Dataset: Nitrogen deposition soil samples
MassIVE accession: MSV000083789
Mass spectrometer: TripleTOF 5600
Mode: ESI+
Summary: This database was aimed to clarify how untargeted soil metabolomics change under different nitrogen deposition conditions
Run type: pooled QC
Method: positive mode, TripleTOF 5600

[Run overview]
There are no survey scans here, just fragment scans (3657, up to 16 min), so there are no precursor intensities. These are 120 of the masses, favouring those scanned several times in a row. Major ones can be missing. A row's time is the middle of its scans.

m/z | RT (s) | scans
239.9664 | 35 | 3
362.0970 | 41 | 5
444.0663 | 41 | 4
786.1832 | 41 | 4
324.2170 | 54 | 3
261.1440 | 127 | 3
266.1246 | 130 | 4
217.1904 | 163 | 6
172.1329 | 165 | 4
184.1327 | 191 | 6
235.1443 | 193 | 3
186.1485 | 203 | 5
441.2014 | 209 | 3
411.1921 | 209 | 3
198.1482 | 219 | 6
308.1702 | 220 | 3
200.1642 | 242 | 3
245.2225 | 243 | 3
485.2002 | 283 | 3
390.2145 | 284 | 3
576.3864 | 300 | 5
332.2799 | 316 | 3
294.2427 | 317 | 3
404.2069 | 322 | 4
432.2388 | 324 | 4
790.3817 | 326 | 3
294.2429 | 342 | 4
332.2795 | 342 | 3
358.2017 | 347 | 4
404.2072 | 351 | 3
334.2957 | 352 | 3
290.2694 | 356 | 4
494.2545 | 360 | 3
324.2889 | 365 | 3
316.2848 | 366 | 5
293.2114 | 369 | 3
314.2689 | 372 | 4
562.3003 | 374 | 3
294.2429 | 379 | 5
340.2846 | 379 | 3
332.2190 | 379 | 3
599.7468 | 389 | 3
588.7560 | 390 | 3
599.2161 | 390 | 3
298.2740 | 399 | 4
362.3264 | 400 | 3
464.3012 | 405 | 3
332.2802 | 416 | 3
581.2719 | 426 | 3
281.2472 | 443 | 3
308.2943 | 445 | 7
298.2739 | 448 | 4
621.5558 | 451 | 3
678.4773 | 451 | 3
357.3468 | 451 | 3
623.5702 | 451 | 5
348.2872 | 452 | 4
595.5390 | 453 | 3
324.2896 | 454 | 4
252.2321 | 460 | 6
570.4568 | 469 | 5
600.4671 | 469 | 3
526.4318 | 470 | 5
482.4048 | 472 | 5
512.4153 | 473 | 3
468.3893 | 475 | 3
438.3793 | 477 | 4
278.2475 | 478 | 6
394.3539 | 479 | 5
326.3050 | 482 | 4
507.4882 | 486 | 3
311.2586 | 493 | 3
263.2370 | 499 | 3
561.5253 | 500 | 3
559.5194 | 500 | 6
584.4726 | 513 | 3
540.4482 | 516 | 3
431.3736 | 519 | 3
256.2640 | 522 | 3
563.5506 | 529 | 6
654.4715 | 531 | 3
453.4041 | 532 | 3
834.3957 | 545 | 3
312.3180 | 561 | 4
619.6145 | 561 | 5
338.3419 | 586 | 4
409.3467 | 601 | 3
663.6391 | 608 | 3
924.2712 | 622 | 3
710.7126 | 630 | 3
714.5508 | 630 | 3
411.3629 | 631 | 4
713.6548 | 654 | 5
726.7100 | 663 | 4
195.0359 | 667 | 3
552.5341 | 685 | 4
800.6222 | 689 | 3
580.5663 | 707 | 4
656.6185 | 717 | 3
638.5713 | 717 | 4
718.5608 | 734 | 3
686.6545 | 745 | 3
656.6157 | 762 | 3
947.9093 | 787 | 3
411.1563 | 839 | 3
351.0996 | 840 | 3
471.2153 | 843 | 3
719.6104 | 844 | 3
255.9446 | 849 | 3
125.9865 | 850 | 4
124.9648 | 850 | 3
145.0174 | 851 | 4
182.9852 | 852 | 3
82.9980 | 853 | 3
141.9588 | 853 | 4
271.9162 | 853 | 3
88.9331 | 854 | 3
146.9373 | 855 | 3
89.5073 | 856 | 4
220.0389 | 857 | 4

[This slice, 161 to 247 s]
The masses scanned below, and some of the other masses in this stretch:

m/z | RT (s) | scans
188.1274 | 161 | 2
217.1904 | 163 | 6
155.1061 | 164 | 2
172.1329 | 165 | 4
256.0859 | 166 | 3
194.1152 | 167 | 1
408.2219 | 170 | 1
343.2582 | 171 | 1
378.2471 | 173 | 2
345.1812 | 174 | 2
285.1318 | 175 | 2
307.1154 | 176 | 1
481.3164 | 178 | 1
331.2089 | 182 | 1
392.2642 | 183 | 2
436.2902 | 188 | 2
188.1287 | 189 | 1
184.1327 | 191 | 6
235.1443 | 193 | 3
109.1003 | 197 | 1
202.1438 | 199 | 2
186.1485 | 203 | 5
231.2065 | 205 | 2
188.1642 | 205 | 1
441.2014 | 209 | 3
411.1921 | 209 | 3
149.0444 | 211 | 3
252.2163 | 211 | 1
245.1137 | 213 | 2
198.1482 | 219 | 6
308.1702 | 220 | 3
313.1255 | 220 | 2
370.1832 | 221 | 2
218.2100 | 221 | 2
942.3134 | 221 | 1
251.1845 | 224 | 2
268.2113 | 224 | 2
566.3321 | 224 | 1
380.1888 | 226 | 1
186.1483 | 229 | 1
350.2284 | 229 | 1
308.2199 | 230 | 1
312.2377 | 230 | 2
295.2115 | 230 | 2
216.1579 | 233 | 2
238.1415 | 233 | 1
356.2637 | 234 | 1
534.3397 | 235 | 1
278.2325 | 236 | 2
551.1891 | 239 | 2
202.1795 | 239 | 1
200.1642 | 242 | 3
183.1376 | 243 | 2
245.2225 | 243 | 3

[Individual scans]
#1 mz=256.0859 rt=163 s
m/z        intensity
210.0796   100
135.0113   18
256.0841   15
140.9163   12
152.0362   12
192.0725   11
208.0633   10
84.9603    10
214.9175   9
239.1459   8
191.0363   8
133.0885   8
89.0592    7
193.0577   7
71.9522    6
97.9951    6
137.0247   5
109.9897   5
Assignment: Reads as calcium adduct ion (CaC10H18NO4+).

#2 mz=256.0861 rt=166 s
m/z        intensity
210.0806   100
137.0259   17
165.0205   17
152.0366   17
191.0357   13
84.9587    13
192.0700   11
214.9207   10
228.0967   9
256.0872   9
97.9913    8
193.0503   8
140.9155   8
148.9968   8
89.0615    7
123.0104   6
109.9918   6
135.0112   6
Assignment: Reads as calcium adduct ion (CaC10H18NO4+).

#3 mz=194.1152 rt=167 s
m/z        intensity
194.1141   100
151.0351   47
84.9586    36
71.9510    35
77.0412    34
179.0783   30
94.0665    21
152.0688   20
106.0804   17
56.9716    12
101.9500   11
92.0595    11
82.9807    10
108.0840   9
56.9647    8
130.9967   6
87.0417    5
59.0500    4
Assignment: Composition C9H17NNaO2+; not identified further. Another ion of the same compound would help confirm this.

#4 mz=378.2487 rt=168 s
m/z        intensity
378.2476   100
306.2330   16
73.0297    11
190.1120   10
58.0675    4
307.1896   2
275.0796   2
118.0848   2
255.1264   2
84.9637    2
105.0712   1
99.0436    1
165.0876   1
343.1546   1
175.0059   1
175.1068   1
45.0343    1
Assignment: Ion formula probably C18H36NO7+. This scan alone may not settle the call.

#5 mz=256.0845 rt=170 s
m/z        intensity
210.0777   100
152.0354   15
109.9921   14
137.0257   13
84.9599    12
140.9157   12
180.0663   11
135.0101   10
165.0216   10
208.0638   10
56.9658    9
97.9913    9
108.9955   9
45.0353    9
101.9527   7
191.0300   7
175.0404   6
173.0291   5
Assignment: Reads as calcium adduct ion (CaC10H18NO4+).

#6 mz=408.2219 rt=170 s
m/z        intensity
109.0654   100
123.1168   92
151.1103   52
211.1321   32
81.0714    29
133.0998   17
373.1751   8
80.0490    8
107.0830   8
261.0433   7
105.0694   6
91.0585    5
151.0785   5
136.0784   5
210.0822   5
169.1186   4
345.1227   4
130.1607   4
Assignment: Fragments with one fitting formula: 123.1168 C9H15+, 109.0654 C7H9O+, 105.0694 C8H9+, 80.0490 C5H6N+.

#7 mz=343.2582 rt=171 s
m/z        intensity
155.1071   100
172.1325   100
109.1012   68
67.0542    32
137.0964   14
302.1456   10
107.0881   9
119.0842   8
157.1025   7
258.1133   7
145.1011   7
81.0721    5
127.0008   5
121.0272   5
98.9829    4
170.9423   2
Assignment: Ion formula probably C18H35N2O4+.
Peaks:
67.0542 C5H7+
109.1012 C8H13+
137.0964 C9H13O+
145.1011 C11H13+
155.1071 C9H15O2+
172.1325 C9H18NO2+

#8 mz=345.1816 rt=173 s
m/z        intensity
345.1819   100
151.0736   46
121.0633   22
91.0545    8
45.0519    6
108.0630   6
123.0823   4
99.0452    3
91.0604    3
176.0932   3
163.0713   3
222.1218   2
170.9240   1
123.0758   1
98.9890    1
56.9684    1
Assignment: Ion formula probably C19H25N2O4+. This scan alone may not settle the call.

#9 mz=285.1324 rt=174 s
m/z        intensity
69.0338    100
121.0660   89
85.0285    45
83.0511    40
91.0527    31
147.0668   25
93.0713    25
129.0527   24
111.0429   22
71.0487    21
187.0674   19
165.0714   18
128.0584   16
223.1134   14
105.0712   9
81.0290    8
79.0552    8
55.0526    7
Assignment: Likely formula C14H20O6 ([M+H]+, ion C14H21O6+). This scan alone may not settle the call.
Peaks:
69.0338 C4H5O+
71.0487 C4H7O+
79.0552 C6H7+
85.0285 C4H5O2+
121.0660 C8H9O+

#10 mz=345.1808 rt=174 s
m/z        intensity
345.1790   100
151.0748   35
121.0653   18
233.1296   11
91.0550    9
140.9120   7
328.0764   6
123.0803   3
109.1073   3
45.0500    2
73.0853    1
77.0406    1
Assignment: Likely formula C19H24N2O4 ([M+H]+, ion C19H25N2O4+).
Peaks:
91.0550 C7H7+
121.0653 C8H9O+
123.0803 C8H11O+
151.0748 C9H11O2+
233.1296 C13H17N2O2+
345.1790 C19H25N2O4+ (precursor)

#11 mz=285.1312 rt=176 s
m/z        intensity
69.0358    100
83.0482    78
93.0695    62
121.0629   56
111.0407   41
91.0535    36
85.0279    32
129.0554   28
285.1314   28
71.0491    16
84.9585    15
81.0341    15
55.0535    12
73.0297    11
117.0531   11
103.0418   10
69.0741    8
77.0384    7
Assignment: Likely formula C14H20O6 ([M+H]+, ion C14H21O6+).
Peaks:
55.0535 C4H7+
71.0491 C4H7O+
77.0384 C6H5+
81.0341 C5H5O+
83.0482 C5H7O+
85.0279 C4H5O2+
91.0535 C7H7+
93.0695 C7H9+
129.0554 C6H9O3+
285.1314 C14H21O6+ (precursor)

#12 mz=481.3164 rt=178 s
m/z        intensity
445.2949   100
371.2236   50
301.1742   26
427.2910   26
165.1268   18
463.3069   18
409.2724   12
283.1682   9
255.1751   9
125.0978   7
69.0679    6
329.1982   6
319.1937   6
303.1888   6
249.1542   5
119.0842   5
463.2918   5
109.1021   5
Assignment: Precursor loses H2O to 463.3069, 2 H2O to 445.2949. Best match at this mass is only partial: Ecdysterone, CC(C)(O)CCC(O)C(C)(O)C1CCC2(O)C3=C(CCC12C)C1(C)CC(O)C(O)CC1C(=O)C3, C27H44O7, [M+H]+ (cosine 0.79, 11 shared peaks).

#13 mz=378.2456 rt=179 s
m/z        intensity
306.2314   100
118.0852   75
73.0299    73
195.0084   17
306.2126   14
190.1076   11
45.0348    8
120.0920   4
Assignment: Ion formula probably C18H36NO7+. This scan alone may not settle the call.

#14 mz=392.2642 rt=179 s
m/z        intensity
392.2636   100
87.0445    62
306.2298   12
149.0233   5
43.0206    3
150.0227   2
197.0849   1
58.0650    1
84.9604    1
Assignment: Ranked ion formulas (unconfirmed): C19H38NO7+, score 0.67. Assuming C19H38NO7+: fragments: 306.2298 C15H32NO5+, 149.0233 C8H5O3+, 87.0445 C4H7O2+.

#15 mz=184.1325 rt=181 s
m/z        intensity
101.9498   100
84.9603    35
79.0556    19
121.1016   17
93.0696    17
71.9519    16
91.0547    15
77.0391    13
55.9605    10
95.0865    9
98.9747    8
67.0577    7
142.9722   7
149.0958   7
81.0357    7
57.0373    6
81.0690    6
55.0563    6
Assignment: Composition C10H18NO2+; not identified further. This scan alone may not settle the call. Much of the strong signal is not assigned to this ion.

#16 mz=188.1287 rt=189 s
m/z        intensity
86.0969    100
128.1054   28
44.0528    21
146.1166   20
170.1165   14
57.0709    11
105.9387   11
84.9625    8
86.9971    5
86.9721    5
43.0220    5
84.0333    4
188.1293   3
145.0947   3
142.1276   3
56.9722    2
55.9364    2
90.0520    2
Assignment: Likely formula C9H17NO3 ([M+H]+, ion C9H18NO3+).
Peaks:
57.0709 C4H9+
86.0969 C5H12N+
146.1166 C7H16NO2+
170.1165 C9H16NO2+
188.1293 C9H18NO3+ (precursor)
Candidates for C9H17NO3 [M+H]+, with the chance of each:
3-[acetyl(butyl)amino]propanoic acid, CCCCN(CCC(=O)O)C(C)=O 0.46
something else 0.54

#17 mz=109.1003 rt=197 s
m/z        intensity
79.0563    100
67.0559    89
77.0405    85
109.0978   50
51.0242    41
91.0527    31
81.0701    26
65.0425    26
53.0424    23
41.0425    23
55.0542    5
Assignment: Precursor loses C2H4 to 81.0701. Fragments with one fitting formula: 81.0701 C6H9+.

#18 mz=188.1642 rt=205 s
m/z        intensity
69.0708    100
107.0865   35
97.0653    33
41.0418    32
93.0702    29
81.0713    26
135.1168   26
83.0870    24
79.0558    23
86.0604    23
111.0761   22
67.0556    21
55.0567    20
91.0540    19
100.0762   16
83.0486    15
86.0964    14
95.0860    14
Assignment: Likely formula C10H21NO2 ([M+H]+, ion C10H22NO2+).
Peaks:
69.0708 C5H9+
83.0486 C5H7O+
86.0604 C4H8NO+
86.0964 C5H12N+
91.0540 C7H7+
93.0702 C7H9+
95.0860 C7H11+
97.0653 C6H9O+
100.0762 C5H10NO+
107.0865 C8H11+
135.1168 C10H15+

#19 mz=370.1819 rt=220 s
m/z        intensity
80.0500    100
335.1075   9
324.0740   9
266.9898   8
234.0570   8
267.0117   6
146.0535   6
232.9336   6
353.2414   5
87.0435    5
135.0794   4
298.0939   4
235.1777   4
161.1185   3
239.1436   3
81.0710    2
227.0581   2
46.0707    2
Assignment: Fragments with one fitting formula: 80.0500 C5H6N+. Ranked ion formulas (unconfirmed): C22H25FNO3+, score 0.10.

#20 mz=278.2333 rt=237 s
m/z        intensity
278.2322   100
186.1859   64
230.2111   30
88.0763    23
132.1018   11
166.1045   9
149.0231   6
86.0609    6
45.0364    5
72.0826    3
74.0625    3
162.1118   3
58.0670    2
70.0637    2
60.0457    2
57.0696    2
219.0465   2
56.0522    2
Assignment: Likely formula C14H31NO4 ([M+H]+, ion C14H32NO4+). Class: Organonitrogen compounds.
Peaks:
86.0609 C4H8NO+
88.0763 C4H10NO+
132.1018 C6H14NO2+
162.1118 C7H16NO3+
186.1859 C11H24NO+
230.2111 C13H28NO2+
278.2322 C14H32NO4+ (precursor)
Candidates for C14H31NO4 [M+H]+, with the chance of each:
CCCCCCCC[N+]([O-])(CCO)CCOCCO (in silico) 0.18
3-[2,3-dihydroxypropyl(octyl)amino]propane-1,2-diol, CCCCCCCCN(CC(O)CO)CC(O)CO 0.04
something else 0.78

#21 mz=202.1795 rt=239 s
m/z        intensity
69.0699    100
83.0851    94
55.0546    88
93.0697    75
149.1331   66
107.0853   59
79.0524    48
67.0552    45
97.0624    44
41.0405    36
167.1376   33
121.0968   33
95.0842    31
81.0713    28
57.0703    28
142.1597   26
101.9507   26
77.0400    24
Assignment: Likely formula C11H23NO2 ([M+H]+, ion C11H24NO2+).
Peaks:
55.0546 C4H7+
57.0703 C4H9+
67.0552 C5H7+
69.0699 C5H9+
83.0851 C6H11+
93.0697 C7H9+
107.0853 C8H11+
142.1597 C9H20N+
149.1331 C11H17+
Candidates for C11H23NO2 [M+H]+, with the chance of each:
11-hydroxyundecanamide, NC(=O)CCCCCCCCCCO 0.37
3-hydroxyundecanamide, CCCCCCCCC(O)CC(N)=O 0.06
something else 0.57

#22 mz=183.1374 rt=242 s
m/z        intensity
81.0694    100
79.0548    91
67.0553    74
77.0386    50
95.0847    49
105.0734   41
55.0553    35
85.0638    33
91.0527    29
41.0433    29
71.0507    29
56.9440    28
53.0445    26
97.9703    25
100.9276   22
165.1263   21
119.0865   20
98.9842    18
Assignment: Likely formula C11H18O2 ([M+H]+, ion C11H19O2+).
Peaks:
55.0553 C4H7+
67.0553 C5H7+
77.0386 C6H5+
79.0548 C6H7+
81.0694 C6H9+
85.0638 C5H9O+
95.0847 C7H11+
119.0865 C9H11+

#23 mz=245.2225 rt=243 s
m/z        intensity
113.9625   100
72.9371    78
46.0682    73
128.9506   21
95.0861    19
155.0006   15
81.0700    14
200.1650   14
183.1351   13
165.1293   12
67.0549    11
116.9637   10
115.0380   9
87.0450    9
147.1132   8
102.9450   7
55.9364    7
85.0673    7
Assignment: Precursor loses C2H7N to 200.1650. Fragments with one fitting formula: 95.0861 C7H11+, 87.0450 C4H7O2+, 81.0700 C6H9+.

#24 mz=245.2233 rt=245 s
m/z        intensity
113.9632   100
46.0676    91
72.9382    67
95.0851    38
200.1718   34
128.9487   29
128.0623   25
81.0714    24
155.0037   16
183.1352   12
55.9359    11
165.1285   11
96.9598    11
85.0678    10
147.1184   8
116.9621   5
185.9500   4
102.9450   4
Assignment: Fragments with one fitting formula: 95.0851 C7H11+.

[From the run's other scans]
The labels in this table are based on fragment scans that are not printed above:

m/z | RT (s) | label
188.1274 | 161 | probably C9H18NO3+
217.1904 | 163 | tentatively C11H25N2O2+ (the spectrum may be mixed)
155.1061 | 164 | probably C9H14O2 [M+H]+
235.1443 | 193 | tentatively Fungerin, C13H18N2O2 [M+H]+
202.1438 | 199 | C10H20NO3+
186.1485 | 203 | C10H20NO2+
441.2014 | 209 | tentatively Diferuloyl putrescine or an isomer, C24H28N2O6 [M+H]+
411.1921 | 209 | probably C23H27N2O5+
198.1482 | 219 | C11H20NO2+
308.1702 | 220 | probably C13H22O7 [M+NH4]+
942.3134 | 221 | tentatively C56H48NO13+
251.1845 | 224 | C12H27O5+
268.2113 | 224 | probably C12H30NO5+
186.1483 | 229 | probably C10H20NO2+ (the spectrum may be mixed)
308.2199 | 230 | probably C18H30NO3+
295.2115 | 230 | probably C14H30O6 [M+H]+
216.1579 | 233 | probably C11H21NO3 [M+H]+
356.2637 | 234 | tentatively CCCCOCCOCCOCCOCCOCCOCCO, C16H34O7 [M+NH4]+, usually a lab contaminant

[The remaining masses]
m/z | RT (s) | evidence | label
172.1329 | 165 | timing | probably [M+NH4]+ of the molecule that gives 155.1061 (C9H14O2)
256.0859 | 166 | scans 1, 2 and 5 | probably a calcium adduct ion
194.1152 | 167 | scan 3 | probably C9H17NNaO2+
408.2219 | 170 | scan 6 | unlabelled
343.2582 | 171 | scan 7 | tentatively C18H35N2O4+
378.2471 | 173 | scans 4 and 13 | tentatively C18H36NO7+
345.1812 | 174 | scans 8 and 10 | probably C19H24N2O4 [M+H]+
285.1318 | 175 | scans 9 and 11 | probably C14H20O6 [M+H]+
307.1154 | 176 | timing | probably [M+Na]+ of the molecule that gives 285.1318 (C14H20O6)
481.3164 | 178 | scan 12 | unlabelled
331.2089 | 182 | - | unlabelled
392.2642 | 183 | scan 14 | unlabelled
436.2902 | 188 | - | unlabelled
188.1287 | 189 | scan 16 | probably C9H17NO3 [M+H]+
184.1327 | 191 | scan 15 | probably C10H18NO2+ (the spectrum may be mixed)
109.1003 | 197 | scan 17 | unlabelled
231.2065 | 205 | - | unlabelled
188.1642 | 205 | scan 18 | probably C10H21NO2 [M+H]+
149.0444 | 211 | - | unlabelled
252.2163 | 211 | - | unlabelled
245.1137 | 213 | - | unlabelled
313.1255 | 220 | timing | probably [M+Na]+ of the molecule that gives 308.1702 (C13H22O7)
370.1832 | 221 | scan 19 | unlabelled
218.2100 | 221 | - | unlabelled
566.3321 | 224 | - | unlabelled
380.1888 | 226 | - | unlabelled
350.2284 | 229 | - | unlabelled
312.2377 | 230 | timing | probably [M+NH4]+ of the molecule that gives 295.2115 (C14H30O6)
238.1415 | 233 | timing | probably [M+Na]+ of the molecule that gives 216.1579 (C11H21NO3)
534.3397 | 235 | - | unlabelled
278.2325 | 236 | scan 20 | probably C14H31NO4 [M+H]+
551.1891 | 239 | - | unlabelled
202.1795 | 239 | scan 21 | probably C11H23NO2 [M+H]+
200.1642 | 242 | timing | probably [M+NH4]+ of the molecule that gives 183.1376 (C11H18O2)
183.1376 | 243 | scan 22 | probably C11H18O2 [M+H]+
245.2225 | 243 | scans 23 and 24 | unlabelled

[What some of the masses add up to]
- At 164 s, 2 masses probably come from one molecule, C9H14O2: 155.1061 [M+H]+ and 172.1329 [M+NH4]+.
- At 175 s, 2 masses probably come from one molecule, C14H20O6: 285.1318 [M+H]+ and 307.1154 [M+Na]+.
- At 220 s, 2 masses probably come from one molecule, C13H22O7: 308.1702 [M+NH4]+ and 313.1255 [M+Na]+.
- At 230 s, 2 masses probably come from one molecule, C14H30O6: 295.2115 [M+H]+ and 312.2377 [M+NH4]+.
- At 233 s, 2 masses probably come from one molecule, C11H21NO3: 216.1579 [M+H]+ and 238.1415 [M+Na]+.
- At 243 s, 2 masses probably come from one molecule, C11H18O2: 183.1376 [M+H]+ and 200.1642 [M+NH4]+.